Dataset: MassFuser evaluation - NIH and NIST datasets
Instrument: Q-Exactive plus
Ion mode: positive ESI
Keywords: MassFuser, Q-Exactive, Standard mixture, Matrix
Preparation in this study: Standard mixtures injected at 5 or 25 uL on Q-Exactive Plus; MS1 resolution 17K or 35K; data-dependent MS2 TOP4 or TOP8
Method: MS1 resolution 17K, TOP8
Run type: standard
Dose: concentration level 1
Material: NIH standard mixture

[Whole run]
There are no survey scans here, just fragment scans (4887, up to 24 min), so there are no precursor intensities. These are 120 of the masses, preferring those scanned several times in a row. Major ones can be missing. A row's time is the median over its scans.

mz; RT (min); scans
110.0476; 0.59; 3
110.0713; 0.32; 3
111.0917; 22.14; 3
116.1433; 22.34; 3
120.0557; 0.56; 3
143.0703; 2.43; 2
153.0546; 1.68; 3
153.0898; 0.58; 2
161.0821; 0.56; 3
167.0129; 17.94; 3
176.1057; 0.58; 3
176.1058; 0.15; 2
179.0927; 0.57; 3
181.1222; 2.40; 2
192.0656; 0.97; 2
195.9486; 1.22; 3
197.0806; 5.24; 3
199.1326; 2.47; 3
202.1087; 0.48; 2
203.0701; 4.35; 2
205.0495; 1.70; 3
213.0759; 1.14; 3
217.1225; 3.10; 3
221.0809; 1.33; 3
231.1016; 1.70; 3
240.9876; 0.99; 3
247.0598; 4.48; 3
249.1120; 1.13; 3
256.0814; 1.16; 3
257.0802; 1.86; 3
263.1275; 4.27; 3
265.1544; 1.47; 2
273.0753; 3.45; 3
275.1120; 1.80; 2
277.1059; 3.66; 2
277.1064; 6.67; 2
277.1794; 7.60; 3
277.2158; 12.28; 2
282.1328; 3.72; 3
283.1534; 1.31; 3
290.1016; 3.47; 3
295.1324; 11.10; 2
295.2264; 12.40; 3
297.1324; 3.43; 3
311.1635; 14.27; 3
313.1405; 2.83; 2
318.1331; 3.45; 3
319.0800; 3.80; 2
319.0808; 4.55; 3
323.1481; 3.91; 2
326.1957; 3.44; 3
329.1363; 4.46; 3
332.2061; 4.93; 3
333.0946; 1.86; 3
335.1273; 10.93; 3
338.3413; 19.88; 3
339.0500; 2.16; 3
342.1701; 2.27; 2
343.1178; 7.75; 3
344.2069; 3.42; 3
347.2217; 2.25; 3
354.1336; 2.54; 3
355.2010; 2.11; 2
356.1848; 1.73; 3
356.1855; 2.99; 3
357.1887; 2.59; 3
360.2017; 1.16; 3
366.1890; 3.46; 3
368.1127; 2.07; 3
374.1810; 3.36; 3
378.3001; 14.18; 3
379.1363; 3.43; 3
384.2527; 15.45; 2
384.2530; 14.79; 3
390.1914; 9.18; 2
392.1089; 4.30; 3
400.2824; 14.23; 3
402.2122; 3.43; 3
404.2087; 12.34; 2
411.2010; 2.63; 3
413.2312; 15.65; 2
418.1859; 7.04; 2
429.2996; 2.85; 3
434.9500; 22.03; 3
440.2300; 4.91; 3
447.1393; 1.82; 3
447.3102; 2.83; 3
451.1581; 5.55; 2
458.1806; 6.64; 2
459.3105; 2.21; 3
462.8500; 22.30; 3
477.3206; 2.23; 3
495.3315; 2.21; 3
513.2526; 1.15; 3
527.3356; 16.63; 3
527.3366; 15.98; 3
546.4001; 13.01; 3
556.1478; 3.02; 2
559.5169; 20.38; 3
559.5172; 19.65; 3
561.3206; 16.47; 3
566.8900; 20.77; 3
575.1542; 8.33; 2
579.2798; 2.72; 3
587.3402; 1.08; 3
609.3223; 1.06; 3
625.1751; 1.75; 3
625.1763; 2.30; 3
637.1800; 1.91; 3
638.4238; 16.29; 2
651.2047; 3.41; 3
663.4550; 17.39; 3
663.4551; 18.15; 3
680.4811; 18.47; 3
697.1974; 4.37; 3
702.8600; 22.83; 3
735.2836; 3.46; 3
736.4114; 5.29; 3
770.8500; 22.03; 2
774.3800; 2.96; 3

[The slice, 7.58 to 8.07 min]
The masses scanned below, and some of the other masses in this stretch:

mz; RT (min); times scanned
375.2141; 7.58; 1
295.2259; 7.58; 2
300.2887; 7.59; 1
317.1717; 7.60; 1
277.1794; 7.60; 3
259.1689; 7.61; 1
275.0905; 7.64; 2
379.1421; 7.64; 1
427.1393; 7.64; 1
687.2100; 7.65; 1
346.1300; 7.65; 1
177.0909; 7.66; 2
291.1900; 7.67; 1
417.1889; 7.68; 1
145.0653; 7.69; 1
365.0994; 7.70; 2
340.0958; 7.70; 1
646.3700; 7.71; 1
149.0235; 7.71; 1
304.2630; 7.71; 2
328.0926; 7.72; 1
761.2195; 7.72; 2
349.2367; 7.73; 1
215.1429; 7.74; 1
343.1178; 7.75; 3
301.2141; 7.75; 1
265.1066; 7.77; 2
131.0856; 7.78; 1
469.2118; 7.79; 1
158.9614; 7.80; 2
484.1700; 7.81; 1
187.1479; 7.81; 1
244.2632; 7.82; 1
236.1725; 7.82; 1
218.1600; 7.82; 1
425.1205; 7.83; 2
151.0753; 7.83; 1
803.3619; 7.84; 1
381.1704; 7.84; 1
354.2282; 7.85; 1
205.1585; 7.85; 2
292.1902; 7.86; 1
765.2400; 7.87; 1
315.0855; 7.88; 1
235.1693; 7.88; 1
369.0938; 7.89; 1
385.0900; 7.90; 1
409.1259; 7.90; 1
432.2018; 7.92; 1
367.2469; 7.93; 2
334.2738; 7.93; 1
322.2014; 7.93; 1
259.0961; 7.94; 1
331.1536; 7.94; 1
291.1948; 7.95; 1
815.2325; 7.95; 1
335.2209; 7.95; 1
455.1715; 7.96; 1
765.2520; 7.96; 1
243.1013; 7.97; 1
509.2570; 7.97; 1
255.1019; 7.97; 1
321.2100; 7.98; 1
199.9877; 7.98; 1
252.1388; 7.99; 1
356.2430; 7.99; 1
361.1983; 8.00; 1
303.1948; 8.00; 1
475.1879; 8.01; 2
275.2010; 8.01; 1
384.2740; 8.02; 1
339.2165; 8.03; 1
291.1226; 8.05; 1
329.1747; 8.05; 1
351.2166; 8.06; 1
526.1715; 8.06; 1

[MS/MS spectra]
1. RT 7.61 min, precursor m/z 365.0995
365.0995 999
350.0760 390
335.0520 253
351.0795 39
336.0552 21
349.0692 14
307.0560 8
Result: Tentatively 6-Demethoxytangeretin, COc1ccc(-c2cc(=O)c3c(OC)cc(OC)c(OC)c3o2)cc1 or a related isomer (C19H18O6, [M+Na]+). (p = 0.62).
Peak formulas, by exact mass:
  365.0995 = C19H18NaO6+ precursor
  350.0760 = C18H15NaO6+•
  335.0520 = C17H12NaO6+ loss of C2H6

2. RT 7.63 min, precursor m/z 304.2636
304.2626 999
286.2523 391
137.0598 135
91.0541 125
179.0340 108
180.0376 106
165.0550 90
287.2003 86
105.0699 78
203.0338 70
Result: Ion formula C20H34NO+; adduct and structure open.

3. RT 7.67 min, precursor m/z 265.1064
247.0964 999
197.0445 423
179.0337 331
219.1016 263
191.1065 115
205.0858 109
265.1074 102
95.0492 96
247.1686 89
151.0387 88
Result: Likely formula C14H16O5 ([M+H]+, ion C14H17O5+). (p = 0.86).
Peak formulas, by exact mass:
  265.1074 = C14H17O5+ precursor
  247.0964 = C14H15O4+ loss of H2O
  219.1016 = C13H15O3+ loss of CH2O2
  205.0858 = C12H13O3+ loss of C2H4O2
  197.0445 = C9H9O5+ loss of C5H8
  191.1065 = C12H15O2+ loss of C2H2O3
  179.0337 = C9H7O4+ loss of C5H10O
  151.0387 = C8H7O3+
  95.0492 = C6H7O+
Candidates for C14H16O5 [M+H]+, with the chance of each:
  CC=CC=CC(=O)C1=C(O)C(C)=C(O)C(C)(O)C1=O (0.27)
  epoxysorbicillinol, CC=CC=CC(=O)C12OC1C(C)(O)C(=O)C(C)=C2O (0.12)
  CC1=C(O)C(C(=O)C=CC=CCO)=CC(C)(O)C1=O (0.05)
  not listed (0.56)

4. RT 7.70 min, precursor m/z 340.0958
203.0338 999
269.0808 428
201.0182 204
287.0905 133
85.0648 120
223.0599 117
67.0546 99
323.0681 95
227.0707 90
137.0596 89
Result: Ion formula C16H19ClNO5+; adduct and structure open. (p = 0.98). Likely class: Coumarins and derivatives.
Peak formulas, by exact mass:
  323.0681 = C16H16ClO5+ loss of NH3
  287.0905 = C13H18ClNO4+•
  269.0808 = C13H16ClNO3+•
  227.0707 = C14H11O3+
  223.0599 = C11H11O5+
  203.0338 = C11H7O4+
  201.0182 = C8H8ClNO3+•
  137.0596 = C8H9O2+
  85.0648 = C5H9O+
  67.0546 = C5H7+

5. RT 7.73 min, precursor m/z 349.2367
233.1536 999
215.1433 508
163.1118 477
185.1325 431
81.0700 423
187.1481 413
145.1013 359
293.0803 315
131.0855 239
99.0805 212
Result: Ion formula C21H33O4+; adduct and structure open. (p = 0.99).
Peak formulas, by exact mass:
  233.1536 = C15H21O2+
  215.1433 = C15H19O+
  187.1481 = C14H19+
  185.1325 = C14H17+
  163.1118 = C11H15O+
  145.1013 = C11H13+
  131.0855 = C10H11+
  99.0805 = C6H11O+
  81.0700 = C6H9+
Candidates, with the chance of each:
  CCCCCC(=O)OC1C=C(CO)C(O)(CO)C2(C)C(O)CCC(C)(C)C12 as [M+H-2H2O]+ (0.07)
  Nanangenine F, CCCCCC(=O)OC1C=C(C)C(O)(C=O)C2(C)C(O)CCC(C)(C)C12 as [M+H-H2O]+ (0.04)
  C=C(C(=O)O)C1CC(OC(=O)CC(C)CC)C2(C)CCCC(=C)C2C1 as [M+H]+ (0.04)
  not listed (0.85)

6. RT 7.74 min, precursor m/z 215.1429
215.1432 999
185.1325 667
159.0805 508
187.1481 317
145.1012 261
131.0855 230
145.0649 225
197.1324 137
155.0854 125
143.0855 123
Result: Ion formula C15H19O+; adduct and structure open. (p = 1.00).
Peak formulas, by exact mass:
  215.1432 = C15H19O+ precursor
  197.1324 = C15H17+ loss of H2O
  187.1481 = C14H19+ loss of CO
  185.1325 = C14H17+ loss of CH2O
  159.0805 = C11H11O+ loss of C4H8
  155.0854 = C12H11+ loss of C3H8O
  145.1012 = C11H13+ loss of C4H6O
  145.0649 = C10H9O+ loss of C5H10
  143.0855 = C11H11+ loss of C4H8O
  131.0855 = C10H11+ loss of C5H8O

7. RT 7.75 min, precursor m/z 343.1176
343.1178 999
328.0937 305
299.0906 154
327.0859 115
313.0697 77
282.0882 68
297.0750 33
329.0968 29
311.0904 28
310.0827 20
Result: Appears at about the same time as scan 1, and the two masses fit one molecule, C19H18O6, as [M+Na]+ there and [M+H]+ here. The ion is then C19H19O6+.
Peak formulas, by exact mass:
  343.1178 = C19H19O6+ precursor
  328.0937 = C18H16O6+•
  327.0859 = C18H15O6+ loss of CH4
  313.0697 = C17H13O6+ loss of C2H6
  311.0904 = C18H15O5+ loss of CH4O
  299.0906 = C17H15O5+ loss of C2H4O
  297.0750 = C17H13O5+ loss of C2H6O
  282.0882 = C17H14O4+•

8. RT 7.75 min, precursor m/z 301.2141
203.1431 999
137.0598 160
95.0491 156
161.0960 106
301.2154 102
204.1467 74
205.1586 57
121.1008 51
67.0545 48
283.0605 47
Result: Low-mass fragments fit 121.1008 C9H13+. Candidate ion formulas, none certain: C18H30NaO2+, score 0.25.

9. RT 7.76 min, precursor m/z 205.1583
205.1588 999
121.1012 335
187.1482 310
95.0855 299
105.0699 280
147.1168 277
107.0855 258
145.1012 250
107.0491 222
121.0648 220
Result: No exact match. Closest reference: 5-hydroxyculmorin, CC1(C)C(O)CCC2(C)C3C(O)CC2(C)C(O)C31 ([M+H-2H2O]+ 219.1743), shifted by -14.0157 (-CH2). (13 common, 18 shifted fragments) Ion formula C14H21O+. The link is tentative.
Peak formulas, by exact mass:
  205.1588 = C14H21O+ precursor
  187.1482 = C14H19+ loss of H2O
  147.1168 = C11H15+ loss of C3H6O
  145.1012 = C11H13+ loss of C3H8O
  121.1012 = C9H13+ loss of C5H8O
  121.0648 = C8H9O+ loss of C6H12
  107.0855 = C8H11+ loss of C6H10O
  107.0491 = C7H7O+ loss of C7H14
  105.0699 = C8H9+
  95.0855 = C7H11+

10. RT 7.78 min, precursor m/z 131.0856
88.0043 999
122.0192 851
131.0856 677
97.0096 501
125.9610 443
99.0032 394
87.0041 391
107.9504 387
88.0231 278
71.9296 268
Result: Tentative composition C10H11+. Much of the strong signal is not assigned to this ion.

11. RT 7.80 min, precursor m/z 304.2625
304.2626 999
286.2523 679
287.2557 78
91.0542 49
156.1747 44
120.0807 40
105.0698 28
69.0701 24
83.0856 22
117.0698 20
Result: Tentatively 2-benzyl-5-nonylpyrrolidin-3-ol, CCCCCCCCCC1CC(O)C(Cc2ccccc2)N1 (C20H33NO, [M+H]+). (p = 0.53).
Peak formulas, by exact mass:
  304.2626 = C20H34NO+ precursor
  286.2523 = C20H32N+ loss of H2O
  156.1747 = C10H22N+
  120.0807 = C8H10N+
  105.0698 = C8H9+
  91.0542 = C7H7+
Candidates, with the chance of each:
  2-benzyl-5-nonylpyrrolidin-3-ol, CCCCCCCCCC1CC(O)C(Cc2ccccc2)N1 as [M+H]+ (0.53)
  2-amino-1-phenyltetradecane-3,5-diol, CCCCCCCCCC(O)CC(O)C(N)Cc1ccccc1 as [M+H-H2O]+ (0.04)
  CCCCCCCCC=CCC(O)C(N)Cc1ccccc1 as [M+H]+ (in silico) (0.03)
  not listed (0.40)

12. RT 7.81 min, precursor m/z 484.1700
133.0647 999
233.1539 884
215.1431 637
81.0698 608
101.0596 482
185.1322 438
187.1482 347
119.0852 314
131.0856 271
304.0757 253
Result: Low-mass fragments fit 131.0856 C10H11+, 119.0852 C9H11+, 81.0698 C6H9+.

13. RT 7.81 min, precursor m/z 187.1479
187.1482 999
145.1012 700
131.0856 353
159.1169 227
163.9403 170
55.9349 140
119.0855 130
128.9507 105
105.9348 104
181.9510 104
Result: Ion formula C14H19+; adduct and structure open. (p = 0.99).
Peak formulas, by exact mass:
  187.1482 = C14H19+ precursor
  159.1169 = C12H15+ loss of C2H4
  145.1012 = C11H13+ loss of C3H6
  131.0856 = C10H11+ loss of C4H8
  119.0855 = C9H11+ loss of C5H8

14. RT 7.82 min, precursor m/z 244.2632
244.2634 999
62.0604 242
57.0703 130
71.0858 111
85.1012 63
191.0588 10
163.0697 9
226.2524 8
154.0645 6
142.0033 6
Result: Likely formula C15H33NO ([M+H]+, ion C15H34NO+). (p = 0.99).
Peak formulas, by exact mass:
  244.2634 = C15H34NO+ precursor
  85.1012 = C6H13+
  71.0858 = C5H11+
  62.0604 = C2H8NO+
  57.0703 = C4H9+
Candidates for C15H33NO [M+H]+, with the chance of each:
  2-(tridecan-2-ylamino)ethanol, CCCCCCCCCCCC(C)NCCO (0.16)
  not listed (0.84)

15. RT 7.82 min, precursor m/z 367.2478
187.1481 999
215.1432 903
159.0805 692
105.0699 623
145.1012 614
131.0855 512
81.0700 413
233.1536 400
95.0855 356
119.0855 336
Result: Ion formula C21H35O5+; adduct and structure open. (p = 1.00). Likely class: Fatty Acyls.
Peak formulas, by exact mass:
  233.1536 = C15H21O2+
  187.1481 = C14H19+
  159.0805 = C11H11O+
  145.1012 = C11H13+
  131.0855 = C10H11+
  119.0855 = C9H11+
  105.0699 = C8H9+
  95.0855 = C7H11+
  81.0700 = C6H9+

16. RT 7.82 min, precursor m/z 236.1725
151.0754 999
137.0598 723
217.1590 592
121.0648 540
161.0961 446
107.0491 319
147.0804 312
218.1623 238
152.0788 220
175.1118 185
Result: Ion formula C15H23O2+; adduct and structure open. What was isolated is the M+1 isotope of that ion. (p = 0.98)

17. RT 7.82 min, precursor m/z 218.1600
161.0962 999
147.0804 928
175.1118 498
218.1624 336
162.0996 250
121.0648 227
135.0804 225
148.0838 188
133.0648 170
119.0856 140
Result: No annotation.

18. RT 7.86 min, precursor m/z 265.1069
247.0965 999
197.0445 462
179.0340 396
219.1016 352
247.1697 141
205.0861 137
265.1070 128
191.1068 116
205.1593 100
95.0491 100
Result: Likely formula C14H16O5 ([M+H]+, ion C14H17O5+). (p = 0.86).
Peak formulas, by exact mass:
  265.1070 = C14H17O5+ precursor
  247.0965 = C14H15O4+ loss of H2O
  219.1016 = C13H15O3+ loss of CH2O2
  205.0861 = C12H13O3+ loss of C2H4O2
  197.0445 = C9H9O5+ loss of C5H8
  191.1068 = C12H15O2+ loss of C2H2O3
  179.0340 = C9H7O4+ loss of C5H10O
  95.0491 = C6H7O+
Candidates for C14H16O5 [M+H]+, with the chance of each:
  CC=CC=CC(=O)C1=C(O)C(C)=C(O)C(C)(O)C1=O (0.27)
  epoxysorbicillinol, CC=CC=CC(=O)C12OC1C(C)(O)C(=O)C(C)=C2O (0.12)
  CC1=C(O)C(C(=O)C=CC=CCO)=CC(C)(O)C1=O (0.05)
  not listed (0.56)

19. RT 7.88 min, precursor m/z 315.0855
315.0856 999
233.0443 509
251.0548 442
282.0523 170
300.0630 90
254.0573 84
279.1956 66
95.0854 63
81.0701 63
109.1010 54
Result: Best formula C17H14O6 as [M+H]+; not identified further.
Peak formulas, by exact mass:
  315.0856 = C17H15O6+ precursor
  300.0630 = C16H12O6+•
  282.0523 = C16H10O5+•
  254.0573 = C15H10O4+•
  251.0548 = C12H11O6+ loss of C5H4
  233.0443 = C12H9O5+ loss of C5H6O
  81.0701 = C6H9+

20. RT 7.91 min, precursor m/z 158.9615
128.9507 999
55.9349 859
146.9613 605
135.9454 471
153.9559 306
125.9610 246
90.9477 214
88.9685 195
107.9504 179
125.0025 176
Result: Reads as salt cluster ion. (p = 0.80)

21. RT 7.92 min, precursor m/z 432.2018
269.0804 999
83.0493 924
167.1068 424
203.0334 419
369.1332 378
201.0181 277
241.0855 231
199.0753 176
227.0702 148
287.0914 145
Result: Likely formula C23H26O7 ([M+NH4]+, ion C23H30NO7+). (p = 1.00).
Peak formulas, by exact mass:
  369.1332 = C21H21O6+
  287.0914 = C16H15O5+
  269.0804 = C16H13O4+
  241.0855 = C15H13O3+
  227.0702 = C14H11O3+
  203.0334 = C11H7O4+
  199.0753 = C13H11O2+
  167.1068 = C10H15O2+
  83.0493 = C5H7O+
Candidates for C23H26O7 [M+NH4]+, with the chance of each:
  CC=C(C)C(=O)OC(COc1c2occc2cc2ccc(=O)oc12)C(C)(C)OCC (in silico) (0.17)
  not listed (0.83)

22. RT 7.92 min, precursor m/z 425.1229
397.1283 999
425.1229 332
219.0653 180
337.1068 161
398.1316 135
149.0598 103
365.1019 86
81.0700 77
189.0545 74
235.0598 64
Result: Putatively Villol (C23H22O9, [M+H-H2O]+): C=C(C)C1Cc2c(cc(O)c3c2OC2C(O)Oc4cc(OC)c(OC)cc4C2(O)C3=O)O1.
Peak formulas, by exact mass:
  425.1229 = C23H21O8+ precursor
  397.1283 = C22H21O7+ loss of CO
  365.1019 = C21H17O6+ loss of C2H4O2
  337.1068 = C20H17O5+ loss of C3H4O3
  235.0598 = C12H11O5+
  219.0653 = C12H11O4+
  189.0545 = C11H9O3+
  149.0598 = C9H9O2+
  81.0700 = C6H9+

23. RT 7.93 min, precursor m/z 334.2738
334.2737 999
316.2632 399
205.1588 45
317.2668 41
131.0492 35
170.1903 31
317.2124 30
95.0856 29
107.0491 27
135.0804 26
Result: Ion formula C21H36NO2+; adduct and structure open. (p = 0.99).
Peak formulas, by exact mass:
  334.2737 = C21H36NO2+ precursor
  316.2632 = C21H34NO+ loss of H2O
  205.1588 = C14H21O+
  170.1903 = C11H24N+
  135.0804 = C9H11O+
  131.0492 = C9H7O+
  107.0491 = C7H7O+
  95.0856 = C7H11+

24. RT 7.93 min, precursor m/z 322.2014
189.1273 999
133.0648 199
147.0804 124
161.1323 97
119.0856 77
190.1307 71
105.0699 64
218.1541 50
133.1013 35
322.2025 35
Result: Ion formula C18H28NO4+; adduct and structure open. (p = 0.99).
Peak formulas, by exact mass:
  322.2025 = C18H28NO4+ precursor
  218.1541 = C14H20NO+
  189.1273 = C13H17O+
  161.1323 = C12H17+
  147.0804 = C10H11O+
  133.0648 = C9H9O+
  119.0856 = C9H11+
  105.0699 = C8H9+

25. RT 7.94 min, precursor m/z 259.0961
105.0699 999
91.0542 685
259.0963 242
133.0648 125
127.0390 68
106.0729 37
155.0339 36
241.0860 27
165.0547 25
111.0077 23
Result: [M+H]+ of C15H14O4. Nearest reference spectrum 2',4',6'-Trihydroxydihydrochalcone, Oc1cc(O)cc(O)c1C(=O)CCc1ccccc1; the fit is partial, so an isomer is as likely.
Peak formulas, by exact mass:
  259.0963 = C15H15O4+ precursor
  241.0860 = C15H13O3+ loss of H2O
  155.0339 = C7H7O4+
  133.0648 = C9H9O+
  127.0390 = C6H7O3+
  111.0077 = C5H3O3+
  105.0699 = C8H9+
  91.0542 = C7H7+

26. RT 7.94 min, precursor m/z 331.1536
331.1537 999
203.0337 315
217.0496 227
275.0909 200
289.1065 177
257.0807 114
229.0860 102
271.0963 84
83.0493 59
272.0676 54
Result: Likely formula C19H22O5 ([M+H]+, ion C19H23O5+). (p = 0.97).
Peak formulas, by exact mass:
  331.1537 = C19H23O5+ precursor
  289.1065 = C16H17O5+ loss of C3H6
  275.0909 = C15H15O5+ loss of C4H8
  271.0963 = C16H15O4+ loss of C3H8O
  257.0807 = C15H13O4+ loss of C4H10O
  229.0860 = C14H13O3+
  217.0496 = C12H9O4+
  203.0337 = C11H7O4+
  83.0493 = C5H7O+

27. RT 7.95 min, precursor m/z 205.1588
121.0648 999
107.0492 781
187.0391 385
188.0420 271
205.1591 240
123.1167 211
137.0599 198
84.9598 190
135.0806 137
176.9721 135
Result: Ion formula C14H21O+; adduct and structure open. (p = 1.00).
Peak formulas, by exact mass:
  205.1591 = C14H21O+ precursor
  135.0806 = C9H11O+ loss of C5H10
  123.1167 = C9H15+ loss of C5H6O
  121.0648 = C8H9O+ loss of C6H12
  107.0492 = C7H7O+ loss of C7H14
Candidates for C14H20O [M+H]+, with the chance of each:
  Cipepofol, CC(C)c1cccc(C(C)C2CC2)c1O (0.10)
  not listed (0.90)

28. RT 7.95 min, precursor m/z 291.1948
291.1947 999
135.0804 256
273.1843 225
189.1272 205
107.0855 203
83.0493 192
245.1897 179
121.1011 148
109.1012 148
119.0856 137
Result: Ion formula C18H27O3+; adduct and structure open. (p = 0.99).
Peak formulas, by exact mass:
  291.1947 = C18H27O3+ precursor
  273.1843 = C18H25O2+ loss of H2O
  245.1897 = C17H25O+ loss of CH2O2
  189.1272 = C13H17O+
  135.0804 = C9H11O+
  121.1011 = C9H13+
  119.0856 = C9H11+
  109.1012 = C8H13+
  107.0855 = C8H11+
  83.0493 = C5H7O+

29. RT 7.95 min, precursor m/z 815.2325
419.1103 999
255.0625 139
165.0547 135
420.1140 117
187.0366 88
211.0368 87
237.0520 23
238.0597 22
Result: Ion formula C44H40NaO14+; adduct and structure open. (p = 1.00).
Peak formulas, by exact mass:
  255.0625 = C13H12NaO4+
  211.0368 = C11H8NaO3+
  187.0366 = C9H8NaO3+
  165.0547 = C9H9O3+

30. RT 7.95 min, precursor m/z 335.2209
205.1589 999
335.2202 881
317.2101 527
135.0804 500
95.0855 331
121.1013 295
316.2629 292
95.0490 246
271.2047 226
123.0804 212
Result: Level 3: related to the [M+H]+ ion of sepi-11-acetoxy-2-oxo-neocleroda-313E dien-15-oicacid, CC(=O)OC(CC(C)=CC(=O)O)C1(C)C(C)CCC2(C)C(C)=CC(=O)CC21, with -C2H2O (-42.0106 Da). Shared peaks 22, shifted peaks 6. So [M+H]+ of C20H30O4. The scaffold is a hypothesis.
Peak formulas, by exact mass:
  335.2202 = C20H31O4+ precursor
  317.2101 = C20H29O3+ loss of H2O
  205.1589 = C14H21O+
  135.0804 = C9H11O+
  123.0804 = C8H11O+
  121.1013 = C9H13+
  95.0855 = C7H11+
  95.0490 = C6H7O+

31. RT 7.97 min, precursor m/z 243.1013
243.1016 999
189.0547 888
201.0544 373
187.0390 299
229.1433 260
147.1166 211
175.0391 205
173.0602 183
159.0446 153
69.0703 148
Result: Ion formula C15H15O3+; adduct and structure open. (p = 1.00). Likely class: Coumarins and derivatives.
Peak formulas, by exact mass:
  243.1016 = C15H15O3+ precursor
  201.0544 = C12H9O3+ loss of C3H6
  189.0547 = C11H9O3+ loss of C4H6
  187.0390 = C11H7O3+ loss of C4H8
  175.0391 = C10H7O3+ loss of C5H8
  173.0602 = C11H9O2+ loss of C4H6O
  159.0446 = C10H7O2+ loss of C5H8O
  69.0703 = C5H9+

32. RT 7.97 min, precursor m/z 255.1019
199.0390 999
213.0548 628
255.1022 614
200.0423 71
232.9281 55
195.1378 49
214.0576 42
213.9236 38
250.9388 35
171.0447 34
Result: Likely 3-(alpha,alpha-dimethylallyl)psoralen, C=CC(C)(C)c1cc2cc3ccoc3cc2oc1=O or a close isomer (C16H14O3, [M+H]+). (p = 0.82). Likely class: Coumarins and derivatives.
Peak formulas, by exact mass:
  255.1022 = C16H15O3+ precursor
  213.0548 = C13H9O3+ loss of C3H6
  199.0390 = C12H7O3+ loss of C4H8
Candidates for C16H14O3 [M+H]+, with the chance of each:
  3-(alpha,alpha-dimethylallyl)psoralen, C=CC(C)(C)c1cc2cc3ccoc3cc2oc1=O (0.37)
  not listed (0.63)

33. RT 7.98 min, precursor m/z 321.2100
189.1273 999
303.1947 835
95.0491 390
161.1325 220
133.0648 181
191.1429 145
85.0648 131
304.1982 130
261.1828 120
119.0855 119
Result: Low-mass fragments fit 161.1325 C12H17+, 119.0855 C9H11+.

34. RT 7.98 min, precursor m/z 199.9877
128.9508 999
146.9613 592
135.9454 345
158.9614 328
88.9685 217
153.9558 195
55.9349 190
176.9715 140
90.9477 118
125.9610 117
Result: Reads as inorganic or metal-containing ion. (p = 0.80)

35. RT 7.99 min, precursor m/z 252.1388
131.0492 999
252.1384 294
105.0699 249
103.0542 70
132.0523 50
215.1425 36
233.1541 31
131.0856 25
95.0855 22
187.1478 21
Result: Ion formula C17H18NO+; adduct and structure open. (p = 1.00).
Peak formulas, by exact mass:
  252.1384 = C17H18NO+ precursor
  131.0492 = C9H7O+
  105.0699 = C8H9+
  103.0542 = C8H7+

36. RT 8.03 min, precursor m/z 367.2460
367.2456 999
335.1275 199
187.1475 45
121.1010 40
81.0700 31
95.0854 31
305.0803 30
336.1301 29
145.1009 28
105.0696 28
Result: Tentative composition C21H35O5+. This ion alone may not settle the call.

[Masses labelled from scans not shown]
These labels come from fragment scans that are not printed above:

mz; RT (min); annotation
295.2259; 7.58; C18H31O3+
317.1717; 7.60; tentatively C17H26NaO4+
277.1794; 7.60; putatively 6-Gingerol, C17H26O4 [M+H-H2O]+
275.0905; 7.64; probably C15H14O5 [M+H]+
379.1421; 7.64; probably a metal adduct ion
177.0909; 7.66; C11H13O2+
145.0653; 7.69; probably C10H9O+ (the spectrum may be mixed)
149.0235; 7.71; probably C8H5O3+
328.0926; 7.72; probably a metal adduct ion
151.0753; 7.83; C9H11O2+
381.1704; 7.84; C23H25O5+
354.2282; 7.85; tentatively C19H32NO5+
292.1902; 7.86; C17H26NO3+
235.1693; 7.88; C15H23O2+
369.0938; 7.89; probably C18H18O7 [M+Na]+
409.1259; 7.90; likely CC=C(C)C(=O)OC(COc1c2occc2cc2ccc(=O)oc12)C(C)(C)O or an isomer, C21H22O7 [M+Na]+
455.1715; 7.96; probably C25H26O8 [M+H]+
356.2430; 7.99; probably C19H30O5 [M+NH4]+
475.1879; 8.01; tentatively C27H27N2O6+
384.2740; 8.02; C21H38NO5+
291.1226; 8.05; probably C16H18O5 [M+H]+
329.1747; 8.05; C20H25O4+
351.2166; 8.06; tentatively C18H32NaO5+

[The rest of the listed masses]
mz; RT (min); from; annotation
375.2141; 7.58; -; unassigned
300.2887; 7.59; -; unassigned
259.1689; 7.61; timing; probably [M+H-2H2O]+ of the molecule that gives 277.1794 (putatively 6-Gingerol)
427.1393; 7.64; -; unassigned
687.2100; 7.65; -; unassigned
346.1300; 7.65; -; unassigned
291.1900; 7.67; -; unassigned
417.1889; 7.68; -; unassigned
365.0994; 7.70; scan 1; tentatively 6-Demethoxytangeretin or an isomer, C19H18O6 [M+Na]+
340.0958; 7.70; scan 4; C16H19ClNO5+
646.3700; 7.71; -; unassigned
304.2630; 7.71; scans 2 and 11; tentatively 2-benzyl-5-nonylpyrrolidin-3-ol, C20H33NO [M+H]+
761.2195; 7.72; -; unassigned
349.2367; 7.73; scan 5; C21H33O4+
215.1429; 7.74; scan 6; C15H19O+
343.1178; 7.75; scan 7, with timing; probably [M+H]+ of the molecule that gives 365.0994 (tentatively 6-Demethoxytangeretin or an isomer)
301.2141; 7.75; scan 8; unassigned
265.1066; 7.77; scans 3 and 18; probably C14H16O5 [M+H]+
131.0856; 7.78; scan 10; tentatively C10H11+ (the spectrum may be mixed)
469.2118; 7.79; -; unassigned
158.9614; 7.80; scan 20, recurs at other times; probably a salt cluster ion (perhaps background, or a peak's tail)
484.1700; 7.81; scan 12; unassigned
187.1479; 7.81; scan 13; C14H19+
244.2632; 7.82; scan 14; probably C15H33NO [M+H]+
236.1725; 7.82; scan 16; perhaps an isotope peak of C15H23O2+
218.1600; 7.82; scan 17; unassigned
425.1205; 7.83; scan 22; putatively Villol, C23H22O9 [M+H-H2O]+
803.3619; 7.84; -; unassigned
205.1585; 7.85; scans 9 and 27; C14H21O+
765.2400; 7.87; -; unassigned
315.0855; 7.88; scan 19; probably C17H14O6 [M+H]+
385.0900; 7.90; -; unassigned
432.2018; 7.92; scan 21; probably C23H26O7 [M+NH4]+
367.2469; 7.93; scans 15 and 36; C21H35O5+
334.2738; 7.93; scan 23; C21H36NO2+
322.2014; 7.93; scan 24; C18H28NO4+
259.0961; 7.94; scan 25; tentatively 2',4',6'-Trihydroxydihydrochalcone or an isomer, C15H14O4 [M+H]+
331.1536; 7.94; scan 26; probably C19H22O5 [M+H]+
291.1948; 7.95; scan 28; C18H27O3+
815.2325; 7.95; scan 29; C44H40NaO14+
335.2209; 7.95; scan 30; probably C20H30O4 [M+H]+
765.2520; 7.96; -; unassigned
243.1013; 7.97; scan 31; C15H15O3+
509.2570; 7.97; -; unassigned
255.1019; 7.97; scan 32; likely 3-(alpha,alpha-dimethylallyl)psoralen or an isomer, C16H14O3 [M+H]+
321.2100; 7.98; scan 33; unassigned
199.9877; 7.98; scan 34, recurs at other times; probably an inorganic or metal-containing ion (perhaps background, or a peak's tail)
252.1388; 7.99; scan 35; C17H18NO+
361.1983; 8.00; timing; probably [M+Na]+ of the molecule that gives 356.2430 (C19H30O5)
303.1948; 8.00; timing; probably [M+H-2H2O]+ of the molecule that gives 356.2430 (C19H30O5)
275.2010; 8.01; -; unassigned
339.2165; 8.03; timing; probably [M+H]+ of the molecule that gives 356.2430 (C19H30O5)
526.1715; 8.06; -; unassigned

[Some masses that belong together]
- At 7.60 min, 2 masses probably come from one molecule, putatively 6-Gingerol (C17H26O4): 277.1794 [M+H-H2O]+ and 259.1689 [M+H-2H2O]+.
- At 7.70 min, 2 masses probably come from one molecule, tentatively 6-Demethoxytangeretin or an isomer (C19H18O6): 365.0994 [M+Na]+ and 343.1178 [M+H]+.
- At 7.99 min, 4 masses probably come from one molecule, C19H30O5: 356.2430 [M+NH4]+, 339.2165 [M+H]+, 361.1983 [M+Na]+ and 303.1948 [M+H-2H2O]+.